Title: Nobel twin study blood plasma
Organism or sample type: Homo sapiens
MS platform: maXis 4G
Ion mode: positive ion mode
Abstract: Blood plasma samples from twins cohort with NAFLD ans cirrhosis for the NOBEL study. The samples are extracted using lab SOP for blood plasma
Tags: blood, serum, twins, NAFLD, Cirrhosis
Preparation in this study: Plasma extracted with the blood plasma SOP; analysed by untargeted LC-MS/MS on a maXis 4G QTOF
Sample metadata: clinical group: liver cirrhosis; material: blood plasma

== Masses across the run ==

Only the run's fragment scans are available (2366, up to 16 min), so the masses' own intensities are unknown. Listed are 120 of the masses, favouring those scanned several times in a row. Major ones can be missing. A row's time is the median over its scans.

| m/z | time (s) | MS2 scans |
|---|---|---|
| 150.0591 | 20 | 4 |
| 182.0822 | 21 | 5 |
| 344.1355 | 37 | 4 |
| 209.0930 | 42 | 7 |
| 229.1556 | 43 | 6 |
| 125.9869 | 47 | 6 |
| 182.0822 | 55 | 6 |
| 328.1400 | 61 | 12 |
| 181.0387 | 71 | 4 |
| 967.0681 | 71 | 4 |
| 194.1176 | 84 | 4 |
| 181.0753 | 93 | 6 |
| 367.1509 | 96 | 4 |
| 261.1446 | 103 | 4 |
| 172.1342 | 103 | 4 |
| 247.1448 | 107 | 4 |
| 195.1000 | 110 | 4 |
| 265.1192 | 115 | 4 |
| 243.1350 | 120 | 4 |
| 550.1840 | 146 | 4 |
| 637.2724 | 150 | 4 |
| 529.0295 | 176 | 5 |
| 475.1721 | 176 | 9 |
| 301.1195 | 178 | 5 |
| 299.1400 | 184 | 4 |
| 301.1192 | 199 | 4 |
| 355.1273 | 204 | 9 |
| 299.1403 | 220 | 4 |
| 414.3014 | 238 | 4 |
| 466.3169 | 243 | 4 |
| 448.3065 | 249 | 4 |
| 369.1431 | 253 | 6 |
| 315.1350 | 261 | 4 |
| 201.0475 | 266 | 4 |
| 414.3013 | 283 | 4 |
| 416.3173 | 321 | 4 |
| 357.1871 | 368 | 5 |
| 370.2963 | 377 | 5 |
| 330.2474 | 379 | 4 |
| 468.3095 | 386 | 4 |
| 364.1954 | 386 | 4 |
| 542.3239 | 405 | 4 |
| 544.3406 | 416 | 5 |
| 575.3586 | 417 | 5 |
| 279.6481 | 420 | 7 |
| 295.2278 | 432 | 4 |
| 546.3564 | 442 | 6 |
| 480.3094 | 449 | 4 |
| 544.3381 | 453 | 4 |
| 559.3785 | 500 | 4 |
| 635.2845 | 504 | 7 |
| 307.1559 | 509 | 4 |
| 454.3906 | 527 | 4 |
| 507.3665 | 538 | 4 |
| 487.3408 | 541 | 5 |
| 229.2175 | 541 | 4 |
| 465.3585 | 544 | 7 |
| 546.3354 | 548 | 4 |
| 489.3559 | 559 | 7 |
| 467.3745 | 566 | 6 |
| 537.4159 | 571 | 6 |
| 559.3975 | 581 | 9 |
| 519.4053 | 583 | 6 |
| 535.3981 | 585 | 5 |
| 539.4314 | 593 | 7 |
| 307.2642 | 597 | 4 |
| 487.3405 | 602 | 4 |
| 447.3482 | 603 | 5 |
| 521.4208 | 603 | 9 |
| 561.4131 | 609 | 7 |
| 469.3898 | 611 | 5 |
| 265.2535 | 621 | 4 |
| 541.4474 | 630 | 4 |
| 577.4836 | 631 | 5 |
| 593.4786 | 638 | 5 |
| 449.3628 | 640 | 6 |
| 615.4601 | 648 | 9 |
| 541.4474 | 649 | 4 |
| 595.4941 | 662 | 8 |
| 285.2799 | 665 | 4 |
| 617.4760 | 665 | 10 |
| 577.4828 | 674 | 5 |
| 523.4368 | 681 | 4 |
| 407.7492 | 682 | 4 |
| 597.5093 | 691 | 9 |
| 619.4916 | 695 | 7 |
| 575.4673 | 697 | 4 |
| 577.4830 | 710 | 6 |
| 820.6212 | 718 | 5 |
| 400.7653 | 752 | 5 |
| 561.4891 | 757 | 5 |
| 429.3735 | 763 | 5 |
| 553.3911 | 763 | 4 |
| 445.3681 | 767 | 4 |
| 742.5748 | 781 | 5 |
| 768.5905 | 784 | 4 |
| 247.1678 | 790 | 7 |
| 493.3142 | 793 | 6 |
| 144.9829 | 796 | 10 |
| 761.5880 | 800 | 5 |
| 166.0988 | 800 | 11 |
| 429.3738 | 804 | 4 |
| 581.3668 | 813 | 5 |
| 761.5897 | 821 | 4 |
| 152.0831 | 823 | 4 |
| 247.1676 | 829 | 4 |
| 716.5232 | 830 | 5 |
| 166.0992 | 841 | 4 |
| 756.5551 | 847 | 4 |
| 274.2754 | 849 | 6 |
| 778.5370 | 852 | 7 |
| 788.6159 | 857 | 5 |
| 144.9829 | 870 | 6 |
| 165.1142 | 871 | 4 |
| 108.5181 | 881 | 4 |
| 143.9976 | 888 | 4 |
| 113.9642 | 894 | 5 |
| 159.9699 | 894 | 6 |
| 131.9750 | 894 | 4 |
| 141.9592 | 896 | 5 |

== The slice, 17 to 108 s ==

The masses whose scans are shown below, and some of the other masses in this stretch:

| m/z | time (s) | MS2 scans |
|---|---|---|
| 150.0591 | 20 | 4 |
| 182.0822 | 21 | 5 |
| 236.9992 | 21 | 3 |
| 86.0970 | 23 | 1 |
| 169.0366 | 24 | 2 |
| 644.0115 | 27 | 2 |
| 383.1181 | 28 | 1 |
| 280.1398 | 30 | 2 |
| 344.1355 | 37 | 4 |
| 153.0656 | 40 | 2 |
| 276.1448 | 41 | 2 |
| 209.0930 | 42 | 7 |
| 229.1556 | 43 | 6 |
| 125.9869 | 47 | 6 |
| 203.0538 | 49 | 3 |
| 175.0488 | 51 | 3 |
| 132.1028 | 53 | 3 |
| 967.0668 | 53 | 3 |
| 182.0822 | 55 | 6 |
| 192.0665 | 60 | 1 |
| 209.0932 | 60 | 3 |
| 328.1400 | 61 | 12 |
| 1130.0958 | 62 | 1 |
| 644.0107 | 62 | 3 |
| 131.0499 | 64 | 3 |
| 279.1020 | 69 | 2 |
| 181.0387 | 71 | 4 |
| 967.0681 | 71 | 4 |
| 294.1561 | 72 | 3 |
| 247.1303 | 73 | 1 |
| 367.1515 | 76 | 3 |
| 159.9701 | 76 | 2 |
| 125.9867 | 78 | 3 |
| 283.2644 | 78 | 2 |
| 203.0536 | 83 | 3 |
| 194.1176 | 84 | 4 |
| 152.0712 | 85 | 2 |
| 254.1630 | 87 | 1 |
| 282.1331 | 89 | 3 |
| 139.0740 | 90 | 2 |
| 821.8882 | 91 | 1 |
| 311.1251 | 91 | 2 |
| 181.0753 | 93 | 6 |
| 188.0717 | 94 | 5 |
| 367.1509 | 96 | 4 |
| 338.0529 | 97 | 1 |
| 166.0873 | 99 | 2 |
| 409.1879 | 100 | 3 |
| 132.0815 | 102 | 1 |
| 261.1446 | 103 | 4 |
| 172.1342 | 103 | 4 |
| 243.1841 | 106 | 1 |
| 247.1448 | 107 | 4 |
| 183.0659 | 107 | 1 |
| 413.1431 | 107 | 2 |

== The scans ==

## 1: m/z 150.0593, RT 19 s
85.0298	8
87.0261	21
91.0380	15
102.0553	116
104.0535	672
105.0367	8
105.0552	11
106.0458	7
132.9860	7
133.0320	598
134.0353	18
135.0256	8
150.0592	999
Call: Methionine, CSCCC(N)C(=O)O; C5H11NO2S, [M+H]+. No standard was run. Confidence 0.91.
Peaks: 102.0553 C4H8NO2+ (loss of CH4S) | 104.0535 C4H10NS+ (loss of CH2O2) | 133.0320 C5H9O2S+ (loss of NH3) | 150.0592 precursor
Possible structures for C5H11NO2S [M+H]+ (probability): Methionine, CSCCC(N)C(=O)O 91% | not listed 9%

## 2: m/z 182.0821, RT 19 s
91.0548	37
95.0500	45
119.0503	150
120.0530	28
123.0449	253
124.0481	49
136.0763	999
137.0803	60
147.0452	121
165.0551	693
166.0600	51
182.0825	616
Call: Tyrosine, C9H11NO3, [M+H]+, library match (level 2). SMILES NC(Cc1ccc(O)cc1)C(=O)O. Class: Organic acids and derivatives > Carboxylic acids and derivatives.
Peaks: 91.0548 C7H7+ (loss of C2H5NO3) | 95.0500 C6H7O+ (loss of C3H5NO2) | 119.0503 C8H7O+ (loss of CH5NO2) | 123.0449 C7H7O2+ (loss of C2H5NO) | 136.0763 C8H10NO+ (loss of CH2O2) | 147.0452 C9H7O2+ (loss of H2O + NH3) | 165.0551 C9H9O3+ (loss of NH3) | 182.0825 precursor

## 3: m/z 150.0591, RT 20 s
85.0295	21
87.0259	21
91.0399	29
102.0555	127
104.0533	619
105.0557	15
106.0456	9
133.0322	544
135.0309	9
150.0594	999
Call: Methionine, CSCCC(N)C(=O)O; C5H11NO2S, [M+H]+. No standard was run. Confidence 0.91.
Peaks: 102.0555 C4H8NO2+ (loss of CH4S) | 104.0533 C4H10NS+ (loss of CH2O2) | 133.0322 C5H9O2S+ (loss of NH3) | 150.0594 precursor
Possible structures for C5H11NO2S [M+H]+ (probability): Methionine, CSCCC(N)C(=O)O 91% | not listed 9%

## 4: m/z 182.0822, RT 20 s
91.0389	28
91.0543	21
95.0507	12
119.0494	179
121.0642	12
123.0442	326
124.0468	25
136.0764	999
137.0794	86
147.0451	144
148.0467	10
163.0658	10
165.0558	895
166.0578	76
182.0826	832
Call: Level 2: Tyrosine | C9H11NO3 | [M+H]+ | NC(Cc1ccc(O)cc1)C(=O)O.
Peaks: 91.0543 C7H7+ (loss of C2H5NO3) | 119.0494 C8H7O+ (loss of CH5NO2) | 123.0442 C7H7O2+ (loss of C2H5NO) | 136.0764 C8H10NO+ (loss of CH2O2) | 147.0451 C9H7O2+ (loss of H2O + NH3) | 165.0558 C9H9O3+ (loss of NH3) | 182.0826 precursor

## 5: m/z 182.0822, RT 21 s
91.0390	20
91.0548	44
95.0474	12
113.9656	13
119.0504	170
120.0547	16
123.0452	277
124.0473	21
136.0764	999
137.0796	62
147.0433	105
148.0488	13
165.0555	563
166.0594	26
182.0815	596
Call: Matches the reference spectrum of Tyrosine. Formula C9H11NO3, ion [M+H]+, structure NC(Cc1ccc(O)cc1)C(=O)O. Compound class: Organic acids and derivatives / Carboxylic acids and derivatives.
Peaks: 91.0548 C7H7+ (loss of C2H5NO3) | 119.0504 C8H7O+ (loss of CH5NO2) | 123.0452 C7H7O2+ (loss of C2H5NO) | 136.0764 C8H10NO+ (loss of CH2O2) | 165.0555 C9H9O3+ (loss of NH3) | 182.0815 precursor

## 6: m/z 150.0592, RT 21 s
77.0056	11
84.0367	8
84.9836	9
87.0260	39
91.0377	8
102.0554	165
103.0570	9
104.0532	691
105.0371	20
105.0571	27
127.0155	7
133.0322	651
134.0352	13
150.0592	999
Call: Methionine, CSCCC(N)C(=O)O; C5H11NO2S, [M+H]+. No standard was run. Confidence 0.91. Class: Carboxylic acids and derivatives.
Peaks: 87.0260 C4H7S+ (loss of CH5NO2) | 102.0554 C4H8NO2+ (loss of CH4S) | 104.0532 C4H10NS+ (loss of CH2O2) | 133.0322 C5H9O2S+ (loss of NH3) | 150.0592 precursor
Possible structures for C5H11NO2S [M+H]+ (probability): Methionine, CSCCC(N)C(=O)O 91% | not listed 9%

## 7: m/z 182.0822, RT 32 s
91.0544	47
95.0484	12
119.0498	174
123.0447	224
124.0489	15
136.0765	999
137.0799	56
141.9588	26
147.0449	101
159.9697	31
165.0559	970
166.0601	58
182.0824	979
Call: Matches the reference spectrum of Tyrosine. Formula C9H11NO3, ion [M+H]+, structure c1(O)ccc(CC(N)C(=O)O)cc1.
Peaks: 91.0544 C7H7+ (loss of C2H5NO3) | 119.0498 C8H7O+ (loss of CH5NO2) | 123.0447 C7H7O2+ (loss of C2H5NO) | 136.0765 C8H10NO+ (loss of CH2O2) | 147.0449 C9H7O2+ (loss of H2O + NH3) | 165.0559 C9H9O3+ (loss of NH3) | 182.0824 precursor

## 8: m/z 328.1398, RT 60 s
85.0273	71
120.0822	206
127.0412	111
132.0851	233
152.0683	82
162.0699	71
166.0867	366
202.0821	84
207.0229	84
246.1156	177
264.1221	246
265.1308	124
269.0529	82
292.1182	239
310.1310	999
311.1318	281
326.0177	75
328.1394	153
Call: C15H22NO7+; most likely C15H21NO7 as [M+H]+. No structure assigned. Confidence 0.92.
Peaks: 120.0822 C8H10N+ | 166.0867 C9H12NO2+ (loss of C6H10O5) | 292.1182 C15H18NO5+ (loss of 2 H2O) | 310.1310 C15H20NO6+ (loss of H2O) | 328.1394 precursor

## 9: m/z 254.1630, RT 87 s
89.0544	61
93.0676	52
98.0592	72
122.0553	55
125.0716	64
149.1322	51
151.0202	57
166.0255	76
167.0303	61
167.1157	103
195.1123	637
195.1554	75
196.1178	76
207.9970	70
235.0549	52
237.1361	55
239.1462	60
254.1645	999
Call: No formula scored well. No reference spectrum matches.

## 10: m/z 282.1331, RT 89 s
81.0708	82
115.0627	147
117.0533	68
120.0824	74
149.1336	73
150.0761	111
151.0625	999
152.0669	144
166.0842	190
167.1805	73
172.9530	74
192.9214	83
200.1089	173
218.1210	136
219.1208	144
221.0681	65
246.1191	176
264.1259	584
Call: Ion formula C14H20NO5+; adduct and structure open. A better scan would help confirm this. Confidence 0.90.
Peaks: 81.0708 C6H9+ | 120.0824 C8H10N+ (loss of C6H10O5) | 149.1336 C11H17+ (loss of C3H3NO5) | 150.0761 C5H12NO4+ (loss of C9H8O) | 151.0625 C8H9NO2+• | 200.1089 C13H14NO+ | 264.1259 C14H18NO4+ (loss of H2O)

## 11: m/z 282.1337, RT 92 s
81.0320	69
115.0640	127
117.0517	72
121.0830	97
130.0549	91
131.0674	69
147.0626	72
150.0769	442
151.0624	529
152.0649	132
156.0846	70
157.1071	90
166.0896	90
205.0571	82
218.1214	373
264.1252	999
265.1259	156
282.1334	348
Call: Ion formula probably C14H20NO5+. Confidence 0.81.
Peaks: 150.0769 C5H12NO4+ (loss of C9H8O) | 264.1252 C14H18NO4+ (loss of H2O) | 282.1334 precursor

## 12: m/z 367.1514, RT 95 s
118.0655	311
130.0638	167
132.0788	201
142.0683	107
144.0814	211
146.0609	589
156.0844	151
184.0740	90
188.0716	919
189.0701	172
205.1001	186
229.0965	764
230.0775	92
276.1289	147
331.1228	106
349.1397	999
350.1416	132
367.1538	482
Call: Likely 1-beta-D-Glucopyranosyl-L-tryptophan, NC(Cc1cn(C2OC(CO)C(O)C(O)C2O)c2ccccc12)C(=O)O or a close isomer (C17H22N2O7, [M+H]+). Confidence 0.72.
Peaks: 118.0655 C8H8N+ | 144.0814 C10H10N+ | 146.0609 C9H8NO+ | 188.0716 C11H10NO2+ (loss of C6H13NO5) | 189.0701 C15H9+ | 229.0965 C10H15NO5+• | 349.1397 C17H21N2O6+ (loss of H2O) | 367.1538 precursor
Possible structures for C17H22N2O7 [M+H]+ (probability): 1-beta-D-Glucopyranosyl-L-tryptophan, NC(Cc1cn(C2OC(CO)C(O)C(O)C2O)c2ccccc12)C(=O)O 18% | Tryptophan 2-C-mannoside, NC(Cc1c(C2OC(CO)C(O)C(O)C2O)[nH]c2ccccc12)C(=O)O 11% | not listed 71%

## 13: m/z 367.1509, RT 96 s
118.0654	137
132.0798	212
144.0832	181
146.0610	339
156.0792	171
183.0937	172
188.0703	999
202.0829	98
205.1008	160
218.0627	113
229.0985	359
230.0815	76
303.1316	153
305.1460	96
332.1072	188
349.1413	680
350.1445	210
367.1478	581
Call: Neutral losses: H2O to 349.1413. Small ions: 118.0654 C8H8N+. No formula scored well. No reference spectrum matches.

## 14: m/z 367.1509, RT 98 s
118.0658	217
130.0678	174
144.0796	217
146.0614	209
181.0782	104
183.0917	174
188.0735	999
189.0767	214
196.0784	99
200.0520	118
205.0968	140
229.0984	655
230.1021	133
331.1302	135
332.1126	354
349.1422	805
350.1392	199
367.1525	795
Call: Ion formula C17H23N2O7+; adduct and structure open. Confidence 1.00.
Peaks: 118.0658 C8H8N+ | 146.0614 C9H8NO+ | 183.0917 C12H11N2+ (loss of C5H12O7) | 229.0984 C13H13N2O2+ (loss of C4H10O5) | 331.1302 C17H19N2O5+ (loss of 2 H2O) | 332.1126 C17H18NO6+ (loss of H2O + NH3) | 349.1422 C17H21N2O6+ (loss of H2O) | 367.1525 precursor

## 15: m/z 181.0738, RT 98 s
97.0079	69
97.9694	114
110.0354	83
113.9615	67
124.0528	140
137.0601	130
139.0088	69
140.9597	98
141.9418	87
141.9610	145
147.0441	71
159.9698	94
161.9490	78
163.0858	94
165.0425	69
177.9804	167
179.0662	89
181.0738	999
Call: Ion formula C7H9N4O2+; adduct and structure open. A better scan would help confirm this.

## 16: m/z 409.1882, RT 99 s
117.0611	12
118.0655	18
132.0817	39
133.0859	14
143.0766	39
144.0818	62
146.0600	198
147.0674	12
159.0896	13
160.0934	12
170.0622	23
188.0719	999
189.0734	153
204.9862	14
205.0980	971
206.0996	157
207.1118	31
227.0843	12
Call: Ion formula C22H25N4O4+; adduct and structure open. Confidence 0.99. Class: Indoles and derivatives.
Peaks: 144.0818 C10H10N+ | 146.0600 C9H8NO+ | 188.0719 C11H10NO2+ | 205.0980 C11H13N2O2+

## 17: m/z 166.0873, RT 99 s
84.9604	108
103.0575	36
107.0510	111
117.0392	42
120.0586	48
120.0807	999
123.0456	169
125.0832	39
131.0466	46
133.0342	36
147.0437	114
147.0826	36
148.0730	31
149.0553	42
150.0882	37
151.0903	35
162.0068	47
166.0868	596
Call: C9H12NO2+; most likely C9H11NO2 as [M+H]+. No structure assigned. Confidence 0.92.
Peaks: 120.0807 C8H10N+ (loss of CH2O2) | 123.0456 C7H7O2+ (loss of C2H5N) | 166.0868 precursor
Possible structures (probability): Phenylalanine, NC(Cc1ccccc1)C(=O)O as [M+H]+ 29% | Cinnamic acid, O=C(O)C=Cc1ccccc1 as [M+NH4]+ 16% | 2,3,5,6-tetrahydro-1H-indole-2-carboxylic acid, O=C(O)C1CC2=CCCC=C2N1 as [M+H]+ 3% | not listed 52%

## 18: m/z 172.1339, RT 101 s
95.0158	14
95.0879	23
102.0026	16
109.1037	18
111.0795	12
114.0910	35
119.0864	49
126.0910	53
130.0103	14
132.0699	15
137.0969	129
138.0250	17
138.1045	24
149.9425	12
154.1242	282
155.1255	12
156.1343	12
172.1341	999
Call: [M+H]+ of C9H17NO2, probably gabapentin, NCC1(CC(=O)O)CCCCC1. Confidence 0.83. Class: Carboxylic acids and derivatives.
Peaks: 114.0910 C6H12NO+ (loss of C3H6O) | 119.0864 C9H11+ (loss of 2 H2O + NH3) | 126.0910 C7H12NO+ (loss of C2H6O) | 137.0969 C9H13O+ (loss of H2O + NH3) | 154.1242 C9H16NO+ (loss of H2O) | 172.1341 precursor
Possible structures for C9H17NO2 [M+H]+ (probability): gabapentin, NCC1(CC(=O)O)CCCCC1 83% | not listed 17%

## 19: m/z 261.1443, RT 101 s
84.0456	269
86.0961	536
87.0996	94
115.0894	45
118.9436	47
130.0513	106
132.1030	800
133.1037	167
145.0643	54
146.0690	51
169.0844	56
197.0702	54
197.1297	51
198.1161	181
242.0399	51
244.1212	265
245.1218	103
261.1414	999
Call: Candidate ion formulas, none certain: C11H21N2O5+ 0.88. Top candidate: [M+H]+ of C11H20N2O5. Under C11H21N2O5+: fragments: 197.1297 C10H17N2O2+, 132.1030 C6H14NO2+, 130.0513 C5H8NO3+, 86.0961 C5H12N+, 84.0456 C4H6NO+. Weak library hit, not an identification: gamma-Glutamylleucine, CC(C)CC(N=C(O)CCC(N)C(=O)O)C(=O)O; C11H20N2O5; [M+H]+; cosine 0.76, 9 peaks.

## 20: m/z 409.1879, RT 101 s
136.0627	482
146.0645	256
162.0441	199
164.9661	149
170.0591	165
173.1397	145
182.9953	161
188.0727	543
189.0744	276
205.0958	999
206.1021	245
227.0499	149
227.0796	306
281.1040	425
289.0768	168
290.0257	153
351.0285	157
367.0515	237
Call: Ion formula probably C22H25N4O4+. A better scan would help confirm this.

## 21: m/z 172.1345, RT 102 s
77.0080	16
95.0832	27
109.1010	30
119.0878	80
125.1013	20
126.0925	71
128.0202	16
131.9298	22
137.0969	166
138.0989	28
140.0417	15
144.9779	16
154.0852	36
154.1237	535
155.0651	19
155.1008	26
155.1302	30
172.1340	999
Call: [M+H]+ of C9H17NO2; best candidate, uncertain: gabapentin, NCC1(CC(=O)O)CCCCC1. A better scan would help confirm this. Confidence 0.54.
Peaks: 109.1010 C8H13+ (loss of CH5NO2) | 126.0925 C7H12NO+ (loss of C2H6O) | 137.0969 C9H13O+ (loss of H2O + NH3) | 154.1237 C9H16NO+ (loss of H2O) | 172.1340 precursor
Possible structures for C9H17NO2 [M+H]+ (probability): gabapentin, NCC1(CC(=O)O)CCCCC1 54% | 6-hydroxy-2,6-dimethylhept-4-enamide, CC(CC=CC(C)(C)O)C(N)=O 7% | not listed 39%

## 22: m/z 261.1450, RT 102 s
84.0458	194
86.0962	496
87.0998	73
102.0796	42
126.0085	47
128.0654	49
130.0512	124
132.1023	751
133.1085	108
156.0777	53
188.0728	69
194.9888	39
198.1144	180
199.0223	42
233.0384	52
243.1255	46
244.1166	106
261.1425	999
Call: Neutral losses: C5H7NO3 to 132.1023. Candidate ion formulas, none certain: C11H21N2O5+ 0.87. Top candidate: [M+H]+ of C11H20N2O5. Under C11H21N2O5+: fragments: 198.1144 C10H16NO3+, 132.1023 C6H14NO2+, 130.0512 C5H8NO3+, 86.0962 C5H12N+. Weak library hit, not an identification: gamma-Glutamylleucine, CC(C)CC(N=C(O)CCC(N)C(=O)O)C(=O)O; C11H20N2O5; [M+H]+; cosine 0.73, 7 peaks.

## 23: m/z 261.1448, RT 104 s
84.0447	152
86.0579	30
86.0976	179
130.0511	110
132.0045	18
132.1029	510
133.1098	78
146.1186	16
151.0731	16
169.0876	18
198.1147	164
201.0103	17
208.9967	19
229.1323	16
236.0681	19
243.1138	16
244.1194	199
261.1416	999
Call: [M+H]+ of C11H20N2O5. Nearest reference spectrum gamma-Glutamylleucine, CC(C)CC(N=C(O)CCC(N)C(=O)O)C(=O)O; the fit is partial, so an isomer is as likely. (Organic acids and derivatives > Carboxylic acids and derivatives).
Peaks: 84.0447 C4H6NO+ (loss of C7H15NO4) | 86.0976 C5H12N+ (loss of C6H9NO5) | 130.0511 C5H8NO3+ (loss of C6H13NO2) | 132.1029 C6H14NO2+ (loss of C5H7NO3) | 169.0876 C9H13O3+ (loss of C2H8N2O2) | 198.1147 C10H16NO3+ (loss of CH5NO2) | 244.1194 C11H18NO5+ (loss of NH3)

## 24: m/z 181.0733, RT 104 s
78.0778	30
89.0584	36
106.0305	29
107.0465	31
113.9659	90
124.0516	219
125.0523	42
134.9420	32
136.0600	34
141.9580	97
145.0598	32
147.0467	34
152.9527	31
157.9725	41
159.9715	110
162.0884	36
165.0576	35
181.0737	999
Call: Ion formula C7H9N4O2+; adduct and structure open. A better scan would help confirm this.

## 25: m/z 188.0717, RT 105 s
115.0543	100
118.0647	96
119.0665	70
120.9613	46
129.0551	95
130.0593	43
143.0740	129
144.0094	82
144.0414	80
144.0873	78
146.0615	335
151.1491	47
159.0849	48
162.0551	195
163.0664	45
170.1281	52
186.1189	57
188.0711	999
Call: Ion formula C11H10NO2+; adduct and structure open. Confidence 0.92.
Peaks: 115.0543 C9H7+ (loss of C2H3NO2) | 118.0647 C8H8N+ (loss of C3H2O2) | 143.0740 C10H9N+• | 146.0615 C9H8NO+ (loss of C2H2O) | 162.0551 C9H8NO2+ (loss of C2H2) | 188.0711 precursor

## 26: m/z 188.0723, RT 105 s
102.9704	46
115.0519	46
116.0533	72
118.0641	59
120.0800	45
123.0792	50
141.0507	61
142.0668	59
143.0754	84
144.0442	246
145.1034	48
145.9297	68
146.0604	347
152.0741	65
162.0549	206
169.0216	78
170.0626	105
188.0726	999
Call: Ion formula C11H10NO2+; adduct and structure open. A better scan would help confirm this.

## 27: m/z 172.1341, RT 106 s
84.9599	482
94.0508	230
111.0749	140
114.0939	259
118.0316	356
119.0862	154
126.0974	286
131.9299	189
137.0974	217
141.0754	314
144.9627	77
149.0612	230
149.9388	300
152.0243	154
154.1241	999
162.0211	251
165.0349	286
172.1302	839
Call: Neutral losses: H2O to 154.1241, H2O + NH3 to 137.0974. Small ions: 154.1241 C9H16NO+. No formula scored well. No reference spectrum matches.

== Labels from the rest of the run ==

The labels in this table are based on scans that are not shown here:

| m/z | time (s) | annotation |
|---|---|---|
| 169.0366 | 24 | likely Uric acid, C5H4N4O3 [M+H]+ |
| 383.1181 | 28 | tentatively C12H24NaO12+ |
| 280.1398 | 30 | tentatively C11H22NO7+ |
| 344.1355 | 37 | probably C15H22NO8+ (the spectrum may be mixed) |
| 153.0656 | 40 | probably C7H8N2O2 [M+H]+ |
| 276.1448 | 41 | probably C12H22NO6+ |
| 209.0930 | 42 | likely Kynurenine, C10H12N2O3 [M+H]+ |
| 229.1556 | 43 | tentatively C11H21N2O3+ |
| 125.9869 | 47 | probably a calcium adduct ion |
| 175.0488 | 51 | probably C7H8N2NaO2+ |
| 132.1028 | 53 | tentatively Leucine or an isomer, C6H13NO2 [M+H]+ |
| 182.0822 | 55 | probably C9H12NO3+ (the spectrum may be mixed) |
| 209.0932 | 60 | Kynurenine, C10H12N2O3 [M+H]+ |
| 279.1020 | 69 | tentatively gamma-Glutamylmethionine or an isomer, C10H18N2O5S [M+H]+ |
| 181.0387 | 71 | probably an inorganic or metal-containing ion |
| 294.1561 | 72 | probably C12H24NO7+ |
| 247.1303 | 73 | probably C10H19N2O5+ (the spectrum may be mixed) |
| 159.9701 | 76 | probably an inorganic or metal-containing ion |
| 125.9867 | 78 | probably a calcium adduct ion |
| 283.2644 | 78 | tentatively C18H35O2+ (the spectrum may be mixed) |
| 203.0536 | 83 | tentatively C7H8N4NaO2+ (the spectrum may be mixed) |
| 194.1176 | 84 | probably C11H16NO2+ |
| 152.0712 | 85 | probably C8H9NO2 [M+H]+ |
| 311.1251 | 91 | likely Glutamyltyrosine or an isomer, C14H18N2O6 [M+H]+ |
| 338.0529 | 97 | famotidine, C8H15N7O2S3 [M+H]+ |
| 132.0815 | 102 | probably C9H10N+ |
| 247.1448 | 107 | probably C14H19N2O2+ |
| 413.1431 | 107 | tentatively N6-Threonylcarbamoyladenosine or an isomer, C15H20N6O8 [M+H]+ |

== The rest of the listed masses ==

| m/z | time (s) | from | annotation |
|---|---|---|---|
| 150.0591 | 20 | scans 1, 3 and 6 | Methionine, C5H11NO2S [M+H]+ |
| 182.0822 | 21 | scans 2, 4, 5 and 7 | putatively Tyrosine, C9H11NO3 [M+H]+ |
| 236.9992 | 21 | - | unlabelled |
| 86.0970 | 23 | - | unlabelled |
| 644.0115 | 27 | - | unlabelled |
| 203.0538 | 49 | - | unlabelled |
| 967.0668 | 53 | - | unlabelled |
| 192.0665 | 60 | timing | probably [M+H-NH3]+ of the molecule that gives 209.0932 (Kynurenine) |
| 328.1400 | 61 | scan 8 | probably C15H21NO7 [M+H]+ |
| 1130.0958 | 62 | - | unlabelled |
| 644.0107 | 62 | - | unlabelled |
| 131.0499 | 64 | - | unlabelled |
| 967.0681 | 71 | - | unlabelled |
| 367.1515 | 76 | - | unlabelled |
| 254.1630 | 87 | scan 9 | unlabelled |
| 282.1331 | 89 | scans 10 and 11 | probably C14H20NO5+ |
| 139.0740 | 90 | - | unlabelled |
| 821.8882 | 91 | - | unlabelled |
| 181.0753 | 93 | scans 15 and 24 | probably C7H9N4O2+ |
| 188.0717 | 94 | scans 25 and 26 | C11H10NO2+ |
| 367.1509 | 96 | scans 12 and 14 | likely 1-beta-D-Glucopyranosyl-L-tryptophan or an isomer, C17H22N2O7 [M+H]+ |
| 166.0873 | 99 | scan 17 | probably C9H11NO2 [M+H]+ |
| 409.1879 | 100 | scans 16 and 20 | C22H25N4O4+ |
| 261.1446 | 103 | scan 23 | tentatively gamma-Glutamylleucine or an isomer, C11H20N2O5 [M+H]+ |
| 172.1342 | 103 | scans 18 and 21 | likely gabapentin, C9H17NO2 [M+H]+ |
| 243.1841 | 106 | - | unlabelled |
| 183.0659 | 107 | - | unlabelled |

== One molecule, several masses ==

- At 60 s, 2 masses probably come from one molecule, Kynurenine (C10H12N2O3): 209.0932 [M+H]+ and 192.0665 [M+H-NH3]+.